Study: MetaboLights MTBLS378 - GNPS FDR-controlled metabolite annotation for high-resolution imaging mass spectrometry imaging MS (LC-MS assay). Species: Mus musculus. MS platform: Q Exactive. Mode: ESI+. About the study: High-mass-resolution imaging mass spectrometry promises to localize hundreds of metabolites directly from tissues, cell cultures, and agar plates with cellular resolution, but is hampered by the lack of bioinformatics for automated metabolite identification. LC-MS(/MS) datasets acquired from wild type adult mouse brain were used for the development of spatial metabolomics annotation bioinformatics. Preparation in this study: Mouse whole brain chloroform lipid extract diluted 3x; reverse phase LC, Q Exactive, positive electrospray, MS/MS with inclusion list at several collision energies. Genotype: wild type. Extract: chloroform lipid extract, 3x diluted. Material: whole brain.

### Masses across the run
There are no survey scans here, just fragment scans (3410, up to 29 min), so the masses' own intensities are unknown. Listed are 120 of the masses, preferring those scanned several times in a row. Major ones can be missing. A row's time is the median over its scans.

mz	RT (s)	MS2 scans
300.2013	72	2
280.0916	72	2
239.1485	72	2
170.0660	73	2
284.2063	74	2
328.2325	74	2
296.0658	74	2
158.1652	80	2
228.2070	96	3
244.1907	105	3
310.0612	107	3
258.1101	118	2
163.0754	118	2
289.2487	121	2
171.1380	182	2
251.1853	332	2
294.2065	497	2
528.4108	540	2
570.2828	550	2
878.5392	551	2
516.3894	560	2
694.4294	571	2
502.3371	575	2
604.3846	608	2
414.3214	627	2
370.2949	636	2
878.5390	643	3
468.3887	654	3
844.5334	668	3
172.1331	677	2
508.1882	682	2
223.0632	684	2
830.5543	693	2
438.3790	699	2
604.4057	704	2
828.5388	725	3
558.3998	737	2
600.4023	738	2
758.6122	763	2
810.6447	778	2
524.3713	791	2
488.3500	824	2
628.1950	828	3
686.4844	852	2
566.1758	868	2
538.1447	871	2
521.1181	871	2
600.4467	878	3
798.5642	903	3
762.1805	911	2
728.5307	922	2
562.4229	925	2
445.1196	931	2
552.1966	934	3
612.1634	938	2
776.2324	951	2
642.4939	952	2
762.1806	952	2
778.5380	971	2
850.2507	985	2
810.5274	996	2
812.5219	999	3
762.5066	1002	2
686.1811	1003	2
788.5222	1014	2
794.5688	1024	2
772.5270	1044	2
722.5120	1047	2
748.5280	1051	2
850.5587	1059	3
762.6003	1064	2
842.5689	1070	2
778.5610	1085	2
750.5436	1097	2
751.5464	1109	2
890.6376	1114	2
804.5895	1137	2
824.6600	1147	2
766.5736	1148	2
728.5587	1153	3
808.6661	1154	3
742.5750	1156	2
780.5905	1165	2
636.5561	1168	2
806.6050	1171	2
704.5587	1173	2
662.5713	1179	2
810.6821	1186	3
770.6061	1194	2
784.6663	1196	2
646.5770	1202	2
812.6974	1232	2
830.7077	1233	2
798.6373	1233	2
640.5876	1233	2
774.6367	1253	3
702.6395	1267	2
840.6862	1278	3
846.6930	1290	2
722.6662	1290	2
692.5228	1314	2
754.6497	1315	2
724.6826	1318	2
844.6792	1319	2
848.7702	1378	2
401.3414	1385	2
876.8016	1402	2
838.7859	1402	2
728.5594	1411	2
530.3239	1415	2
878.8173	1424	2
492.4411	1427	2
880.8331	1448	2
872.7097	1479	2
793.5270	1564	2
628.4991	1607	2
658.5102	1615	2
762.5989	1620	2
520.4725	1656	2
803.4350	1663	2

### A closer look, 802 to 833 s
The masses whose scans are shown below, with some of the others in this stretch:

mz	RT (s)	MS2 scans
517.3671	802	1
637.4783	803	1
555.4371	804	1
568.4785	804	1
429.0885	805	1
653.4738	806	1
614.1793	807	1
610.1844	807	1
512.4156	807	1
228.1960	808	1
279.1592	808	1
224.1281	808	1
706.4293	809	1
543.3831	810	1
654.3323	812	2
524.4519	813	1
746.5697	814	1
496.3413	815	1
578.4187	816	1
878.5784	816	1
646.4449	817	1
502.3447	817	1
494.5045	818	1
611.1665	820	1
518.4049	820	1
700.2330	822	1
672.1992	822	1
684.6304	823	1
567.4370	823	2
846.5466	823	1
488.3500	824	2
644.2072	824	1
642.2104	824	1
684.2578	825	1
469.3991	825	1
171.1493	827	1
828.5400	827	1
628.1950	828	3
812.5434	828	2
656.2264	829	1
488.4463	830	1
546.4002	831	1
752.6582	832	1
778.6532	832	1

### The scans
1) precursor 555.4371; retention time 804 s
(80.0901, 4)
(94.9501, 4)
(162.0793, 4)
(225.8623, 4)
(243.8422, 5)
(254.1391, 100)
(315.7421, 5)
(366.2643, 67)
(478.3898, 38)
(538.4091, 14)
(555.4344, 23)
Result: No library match. Ranked ion formulas (unconfirmed): C31H59N2O6+, score 0.34. Precursor loses NH3 to 538.4091.

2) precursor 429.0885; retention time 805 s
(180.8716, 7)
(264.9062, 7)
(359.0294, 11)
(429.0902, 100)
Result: Reads as siloxane background ion. A better scan would help confirm this. (p = 0.93)

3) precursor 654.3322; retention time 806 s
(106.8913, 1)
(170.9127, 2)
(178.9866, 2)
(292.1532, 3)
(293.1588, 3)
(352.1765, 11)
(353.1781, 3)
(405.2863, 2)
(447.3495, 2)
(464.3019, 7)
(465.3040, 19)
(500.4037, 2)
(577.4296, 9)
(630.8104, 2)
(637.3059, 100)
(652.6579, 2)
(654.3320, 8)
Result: Likely formula C33H50O8P2 ([M+NH4]+, ion C33H54NO8P2+). A better scan would help confirm this. (p = 0.74).
Possible structures for C33H50O8P2 [M+NH4]+ (probability):
- CC(C)(C)c1ccc(OP2(=O)OCC3(CO2)COP(=O)(Oc2ccc(C(C)(C)C)cc2C(C)(C)C)OC3)c(C(C)(C)C)c1, p=32%
- CC(C)(C)c1cccc(C(C)(C)C)c1OP1(=O)OCC2(CO1)COP(=O)(Oc1c(C(C)(C)C)cccc1C(C)(C)C)OC2 (in silico), p=4%
- none of these, p=64%
Fragment ions:
- 637.3059 = C33H51O8P2+ (loss of NH3)
- 654.3320 = precursor

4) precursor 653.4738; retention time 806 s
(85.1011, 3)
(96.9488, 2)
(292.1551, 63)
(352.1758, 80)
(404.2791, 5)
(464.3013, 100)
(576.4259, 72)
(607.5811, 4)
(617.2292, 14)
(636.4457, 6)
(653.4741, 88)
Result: Ion formula probably C36H65N2O8+. A better scan would help confirm this. (p = 0.71).
Fragment ions:
- 292.1551 = C16H22NO4+
- 352.1758 = C18H26NO6+
- 404.2791 = C24H38NO4+
- 464.3013 = C26H42NO6+
- 576.4259 = C34H58NO6+ (loss of C2H7NO2)
- 636.4457 = C36H62NO8+ (loss of NH3)
- 653.4741 = precursor

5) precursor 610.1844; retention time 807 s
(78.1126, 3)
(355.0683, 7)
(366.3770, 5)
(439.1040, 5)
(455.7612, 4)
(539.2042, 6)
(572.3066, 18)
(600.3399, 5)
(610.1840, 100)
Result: Reads as siloxane background ion. A better scan would help confirm this. (p = 0.93)

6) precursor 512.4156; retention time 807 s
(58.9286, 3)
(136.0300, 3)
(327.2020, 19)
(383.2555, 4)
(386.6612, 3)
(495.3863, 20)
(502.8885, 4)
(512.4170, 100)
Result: Likely formula C26H54O8 ([M+NH4]+, ion C26H58NO8+). (p = 0.91). Class: Organooxygen compounds. A better scan would help confirm this.
Possible structures for C26H54O8 [M+NH4]+ (probability):
- Dodecylheptaglycol, CCCCCCCCCCCCOCCOCCOCCOCCOCCOCCOCCO, p=16%
- CCCCCCCCCCC(C)OCCOCCOCCOCCOCCOCCOCCO (in silico), p=6%
- CCCCCCCC(CCCC)OCCOCCOCCOCCOCCOCCOCCO, p=5%
- none of these, p=73%
Fragment ions:
- 327.2020 = C14H31O8+
- 495.3863 = C26H55O8+ (loss of NH3)
- 512.4170 = precursor

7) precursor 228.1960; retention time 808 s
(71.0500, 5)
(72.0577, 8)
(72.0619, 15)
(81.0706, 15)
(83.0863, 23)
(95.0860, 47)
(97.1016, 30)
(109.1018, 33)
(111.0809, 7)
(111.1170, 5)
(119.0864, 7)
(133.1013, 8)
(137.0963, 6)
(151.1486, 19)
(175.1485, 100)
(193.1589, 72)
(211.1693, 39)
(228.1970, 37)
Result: The ion is C13H26NO2+. (p = 1.00).
Fragment ions:
- 71.0500 = C4H7O+
- 81.0706 = C6H9+
- 83.0863 = C6H11+
- 95.0860 = C7H11+
- 97.1016 = C7H13+
- 109.1018 = C8H13+
- 111.0809 = C7H11O+
- 111.1170 = C8H15+
- 119.0864 = C9H11+
- 133.1013 = C10H13+
- 151.1486 = C11H19+ (loss of C2H7NO2)
- 175.1485 = C13H19+ (loss of 2 H2O + NH3)
- 193.1589 = C13H21O+ (loss of H2O + NH3)
- 211.1693 = C13H23O2+ (loss of NH3)
- 228.1970 = precursor

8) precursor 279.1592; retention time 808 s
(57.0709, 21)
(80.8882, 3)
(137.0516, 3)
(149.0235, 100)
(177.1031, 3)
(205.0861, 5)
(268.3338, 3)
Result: Likely formula C16H22O4 ([M+H]+, ion C16H23O4+). (p = 1.00). Class: Benzene and substituted derivatives.
Fragment ions:
- 57.0709 = C4H9+
- 149.0235 = C8H5O3+
- 205.0861 = C12H13O3+ (loss of C4H10O)

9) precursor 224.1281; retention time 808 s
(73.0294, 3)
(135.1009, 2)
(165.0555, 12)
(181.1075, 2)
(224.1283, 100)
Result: Ion formula probably C12H18NO3+. (p = 0.52).
Fragment ions:
- 73.0294 = C3H5O2+
- 135.1009 = C6H15O3+ (loss of C6H3N)
- 165.0555 = C9H9O3+ (loss of C3H9N)
- 224.1283 = precursor

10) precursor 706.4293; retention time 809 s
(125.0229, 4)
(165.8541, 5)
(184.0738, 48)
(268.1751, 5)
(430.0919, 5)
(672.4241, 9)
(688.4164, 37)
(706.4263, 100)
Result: Ion formula probably C35H65NO11P+.
Fragment ions:
- 125.0229 = C6H5O3+
- 184.0738 = C5H15NO4P+
- 268.1751 = C11H26NO6+
- 688.4164 = C35H63NO10P+ (loss of H2O)
- 706.4263 = precursor

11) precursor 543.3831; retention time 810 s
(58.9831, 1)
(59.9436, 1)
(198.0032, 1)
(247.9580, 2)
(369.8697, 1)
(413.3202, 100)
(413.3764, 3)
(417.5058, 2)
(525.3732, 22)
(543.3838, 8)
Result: Likely formula C29H54N2O5S ([M+H]+, ion C29H55N2O5S+). (p = 0.89). Class: Fatty Acyls. A better scan would help confirm this.
Possible structures for C29H54N2O5S [M+H]+ (probability):
- CCCCCCCCC=CCCCCCCCC(=O)SCCNC(=O)CCNC(=O)C(O)C(C)(C)CO (in silico), p=14%
- none of these, p=86%
Fragment ions:
- 525.3732 = C29H53N2O4S+ (loss of H2O)
- 543.3838 = precursor

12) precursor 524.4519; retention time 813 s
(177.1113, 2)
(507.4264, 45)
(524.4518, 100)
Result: Tentatively CCCCCCCCCCCCOCCOCCOCCOCCOCCOCCOCCCC or a related isomer (C28H58O7, [M+NH4]+). (p = 0.55). Class: Organooxygen compounds. A better scan would help confirm this.
Fragment ions:
- 507.4264 = C28H59O7+ (loss of NH3)
- 524.4518 = precursor

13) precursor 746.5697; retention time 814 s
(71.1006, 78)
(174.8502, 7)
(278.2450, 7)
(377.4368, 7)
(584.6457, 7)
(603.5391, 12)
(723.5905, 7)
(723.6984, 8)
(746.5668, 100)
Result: Ion formula probably C41H81NO8P+.

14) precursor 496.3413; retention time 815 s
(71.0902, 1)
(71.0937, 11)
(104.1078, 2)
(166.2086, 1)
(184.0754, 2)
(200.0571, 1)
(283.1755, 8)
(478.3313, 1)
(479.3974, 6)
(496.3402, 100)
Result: The ion is C24H51NO7P+. A better scan would help confirm this.

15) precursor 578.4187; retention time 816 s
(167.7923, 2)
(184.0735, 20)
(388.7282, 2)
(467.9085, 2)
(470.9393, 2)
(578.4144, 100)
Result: Probably PC O-22:1, C30H60NO7P, as [M+H]+. (p = 0.82).
Fragment ions:
- 184.0735 = C5H15NO4P+
- 578.4144 = precursor

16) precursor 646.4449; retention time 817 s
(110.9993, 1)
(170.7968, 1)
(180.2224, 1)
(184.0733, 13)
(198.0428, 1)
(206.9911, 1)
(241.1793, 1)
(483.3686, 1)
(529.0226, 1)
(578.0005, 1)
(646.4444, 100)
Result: Fragments are those of a phosphatidylcholine. Mass fits PC 26:2, C34H64NO8P, as [M+H]+.
Fragment ions:
- 184.0733 = C5H15NO4P+
- 241.1793 = C14H25O3+
- 646.4444 = precursor

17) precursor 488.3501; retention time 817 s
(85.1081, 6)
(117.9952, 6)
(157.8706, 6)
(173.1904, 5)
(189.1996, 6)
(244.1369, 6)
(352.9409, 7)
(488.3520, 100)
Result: Ion formula probably C26H51NO5P+. A better scan would help confirm this.

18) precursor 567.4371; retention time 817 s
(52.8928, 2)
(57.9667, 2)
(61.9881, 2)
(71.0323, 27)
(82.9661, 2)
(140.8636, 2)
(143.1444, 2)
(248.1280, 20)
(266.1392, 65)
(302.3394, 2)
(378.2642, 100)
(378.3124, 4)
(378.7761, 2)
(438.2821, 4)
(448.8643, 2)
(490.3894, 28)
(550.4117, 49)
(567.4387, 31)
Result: Ion formula probably C32H59N2O6+. A better scan would help confirm this. (p = 0.73).
Fragment ions:
- 248.1280 = C14H18NO3+
- 266.1392 = C14H20NO4+
- 378.2642 = C22H36NO4+
- 490.3894 = C30H52NO4+ (loss of C2H7NO2)
- 550.4117 = C32H56NO6+ (loss of NH3)
- 567.4387 = precursor

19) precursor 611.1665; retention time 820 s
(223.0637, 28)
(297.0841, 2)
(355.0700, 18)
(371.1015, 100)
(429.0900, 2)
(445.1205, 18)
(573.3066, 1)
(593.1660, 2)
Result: Reads as siloxane background ion. (p = 0.95)

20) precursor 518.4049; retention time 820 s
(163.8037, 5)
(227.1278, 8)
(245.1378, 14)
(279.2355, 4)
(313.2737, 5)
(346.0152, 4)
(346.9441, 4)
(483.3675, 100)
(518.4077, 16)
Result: Ion formula probably C28H56NO7+.
Fragment ions:
- 227.1278 = C12H19O4+
- 245.1378 = C12H21O5+
- 313.2737 = C19H37O3+
- 483.3675 = C28H51O6+ (loss of H2O + NH3)
- 518.4077 = precursor

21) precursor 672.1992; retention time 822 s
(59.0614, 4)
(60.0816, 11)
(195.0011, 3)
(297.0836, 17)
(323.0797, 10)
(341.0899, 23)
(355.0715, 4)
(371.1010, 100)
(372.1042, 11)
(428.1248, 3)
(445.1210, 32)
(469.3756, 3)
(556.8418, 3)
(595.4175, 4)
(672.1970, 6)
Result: Reads as siloxane background ion. A better scan would help confirm this. (p = 0.93)

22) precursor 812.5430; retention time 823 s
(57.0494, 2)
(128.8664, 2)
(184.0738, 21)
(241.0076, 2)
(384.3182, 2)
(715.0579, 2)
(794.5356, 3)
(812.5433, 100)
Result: Probably PC 36:5;O2, C44H78NO10P, as [M+H]+. (p = 0.74).
Fragment ions:
- 184.0738 = C5H15NO4P+
- 794.5356 = C44H77NO9P+ (loss of H2O)
- 812.5433 = precursor

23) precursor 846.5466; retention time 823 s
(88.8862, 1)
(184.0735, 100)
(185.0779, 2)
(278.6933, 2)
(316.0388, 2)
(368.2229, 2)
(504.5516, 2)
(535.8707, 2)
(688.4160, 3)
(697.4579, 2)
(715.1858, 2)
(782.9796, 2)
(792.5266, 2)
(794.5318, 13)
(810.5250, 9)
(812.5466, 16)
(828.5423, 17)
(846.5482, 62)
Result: Ion formula probably C44H81NO12P+. A better scan would help confirm this. (p = 0.77).
Fragment ions:
- 184.0735 = C5H15NO4P+
- 810.5250 = C44H77NO10P+ (loss of 2 H2O)
- 828.5423 = C44H79NO11P+ (loss of H2O)
- 846.5482 = precursor

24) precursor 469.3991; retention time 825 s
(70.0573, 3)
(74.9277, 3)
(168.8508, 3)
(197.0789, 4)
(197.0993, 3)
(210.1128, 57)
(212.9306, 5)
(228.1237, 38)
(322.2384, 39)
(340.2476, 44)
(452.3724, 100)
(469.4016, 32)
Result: Ion formula probably C27H53N2O4+. This ion alone may not settle the call. (p = 0.70).
Fragment ions:
- 210.1128 = C11H16NO3+
- 228.1237 = C11H18NO4+
- 340.2476 = C19H34NO4+
- 452.3724 = C27H50NO4+ (loss of NH3)
- 469.4016 = precursor

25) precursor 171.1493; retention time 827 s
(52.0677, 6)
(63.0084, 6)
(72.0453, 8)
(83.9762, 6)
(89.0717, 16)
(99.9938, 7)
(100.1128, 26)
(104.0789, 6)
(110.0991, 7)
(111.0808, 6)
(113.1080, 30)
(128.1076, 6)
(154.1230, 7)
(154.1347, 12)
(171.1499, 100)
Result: Likely formula C9H18N2O ([M+H]+, ion C9H19N2O+). (p = 0.89).
Fragment ions:
- 72.0453 = C3H6NO+ (loss of C6H13N)
- 89.0717 = C3H9N2O+ (loss of C6H10)
- 100.1128 = C6H14N+ (loss of C3H5NO)
- 111.0808 = C7H11O+ (loss of C2H8N2)
- 113.1080 = C6H13N2+ (loss of C3H6O)
- 128.1076 = C7H14NO+ (loss of C2H5N)
- 154.1230 = C9H16NO+ (loss of NH3)
- 171.1499 = precursor

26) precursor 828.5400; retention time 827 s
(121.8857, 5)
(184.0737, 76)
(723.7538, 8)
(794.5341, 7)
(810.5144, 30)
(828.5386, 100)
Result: Ion formula probably C44H79NO11P+. (p = 0.56).
Fragment ions:
- 184.0737 = C5H15NO4P+
- 828.5386 = precursor

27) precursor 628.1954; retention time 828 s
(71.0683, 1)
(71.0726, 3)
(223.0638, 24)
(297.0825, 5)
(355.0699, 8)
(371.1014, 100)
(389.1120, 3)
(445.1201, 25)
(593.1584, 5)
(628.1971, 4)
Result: Reads as siloxane background ion. A better scan would help confirm this. (p = 0.93)

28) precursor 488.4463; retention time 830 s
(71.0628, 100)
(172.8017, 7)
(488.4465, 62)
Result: Ion formula probably C32H58NO2+. A better scan would help confirm this.

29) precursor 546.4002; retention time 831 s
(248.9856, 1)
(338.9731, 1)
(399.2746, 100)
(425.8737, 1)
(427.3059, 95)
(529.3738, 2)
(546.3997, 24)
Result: Likely formula C29H52O8 ([M+NH4]+, ion C29H56NO8+). (p = 0.96).
Possible structures for C29H52O8 [M+NH4]+ (probability):
- CCCCCCC(=O)OCC(COC(=O)CCCC)(COC(=O)CCCC)COC(=O)CCCCCC, p=46%
- none of these, p=54%
Fragment ions:
- 399.2746 = C22H39O6+
- 427.3059 = C24H43O6+
- 546.3997 = precursor

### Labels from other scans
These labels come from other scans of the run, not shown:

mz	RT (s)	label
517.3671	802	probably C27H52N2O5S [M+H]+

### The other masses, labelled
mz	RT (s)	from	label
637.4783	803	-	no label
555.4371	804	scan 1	no label
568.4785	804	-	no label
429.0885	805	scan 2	probably a siloxane background ion
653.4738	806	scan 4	tentatively C36H65N2O8+
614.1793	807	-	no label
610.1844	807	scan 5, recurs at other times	probably a siloxane background ion (perhaps background, or a peak's tail)
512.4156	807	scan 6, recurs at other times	probably C26H54O8 [M+NH4]+ (perhaps background, or a peak's tail)
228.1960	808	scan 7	C13H26NO2+
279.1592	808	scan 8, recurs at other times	probably C16H22O4 [M+H]+ (perhaps background, or a peak's tail)
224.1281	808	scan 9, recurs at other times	tentatively C12H18NO3+ (perhaps background, or a peak's tail)
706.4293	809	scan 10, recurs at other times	tentatively C35H65NO11P+ (perhaps background, or a peak's tail)
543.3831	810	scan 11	probably C29H54N2O5S [M+H]+
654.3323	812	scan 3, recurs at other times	probably C33H50O8P2 [M+NH4]+ (perhaps background, or a peak's tail)
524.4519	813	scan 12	tentatively CCCCCCCCCCCCOCCOCCOCCOCCOCCOCCOCCCC or an isomer, C28H58O7 [M+NH4]+, usually a lab contaminant
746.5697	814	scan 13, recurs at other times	tentatively C41H81NO8P+ (perhaps background, or a peak's tail)
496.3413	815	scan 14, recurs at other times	probably C24H51NO7P+ (perhaps background, or a peak's tail)
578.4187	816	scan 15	likely PC O-22:1, C30H60NO7P [M+H]+
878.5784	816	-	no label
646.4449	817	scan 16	PC 26:2, C34H64NO8P [M+H]+
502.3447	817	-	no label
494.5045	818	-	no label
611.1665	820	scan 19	probably a siloxane background ion
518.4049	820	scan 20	tentatively C28H56NO7+
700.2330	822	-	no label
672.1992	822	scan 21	probably a siloxane background ion
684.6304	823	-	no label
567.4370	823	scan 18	tentatively C32H59N2O6+
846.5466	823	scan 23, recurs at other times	tentatively C44H81NO12P+ (perhaps background, or a peak's tail)
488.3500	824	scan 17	tentatively C26H51NO5P+
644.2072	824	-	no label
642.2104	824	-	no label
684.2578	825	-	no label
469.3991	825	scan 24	tentatively C27H53N2O4+
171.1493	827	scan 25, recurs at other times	probably C9H18N2O [M+H]+ (perhaps background, or a peak's tail)
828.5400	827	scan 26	tentatively C44H79NO11P+
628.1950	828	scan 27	probably a siloxane background ion
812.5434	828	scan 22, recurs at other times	likely PC 36:5;O2, C44H78NO10P [M+H]+ (perhaps background, or a peak's tail)
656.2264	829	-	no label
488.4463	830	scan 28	tentatively C32H58NO2+
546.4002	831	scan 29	probably C29H52O8 [M+NH4]+
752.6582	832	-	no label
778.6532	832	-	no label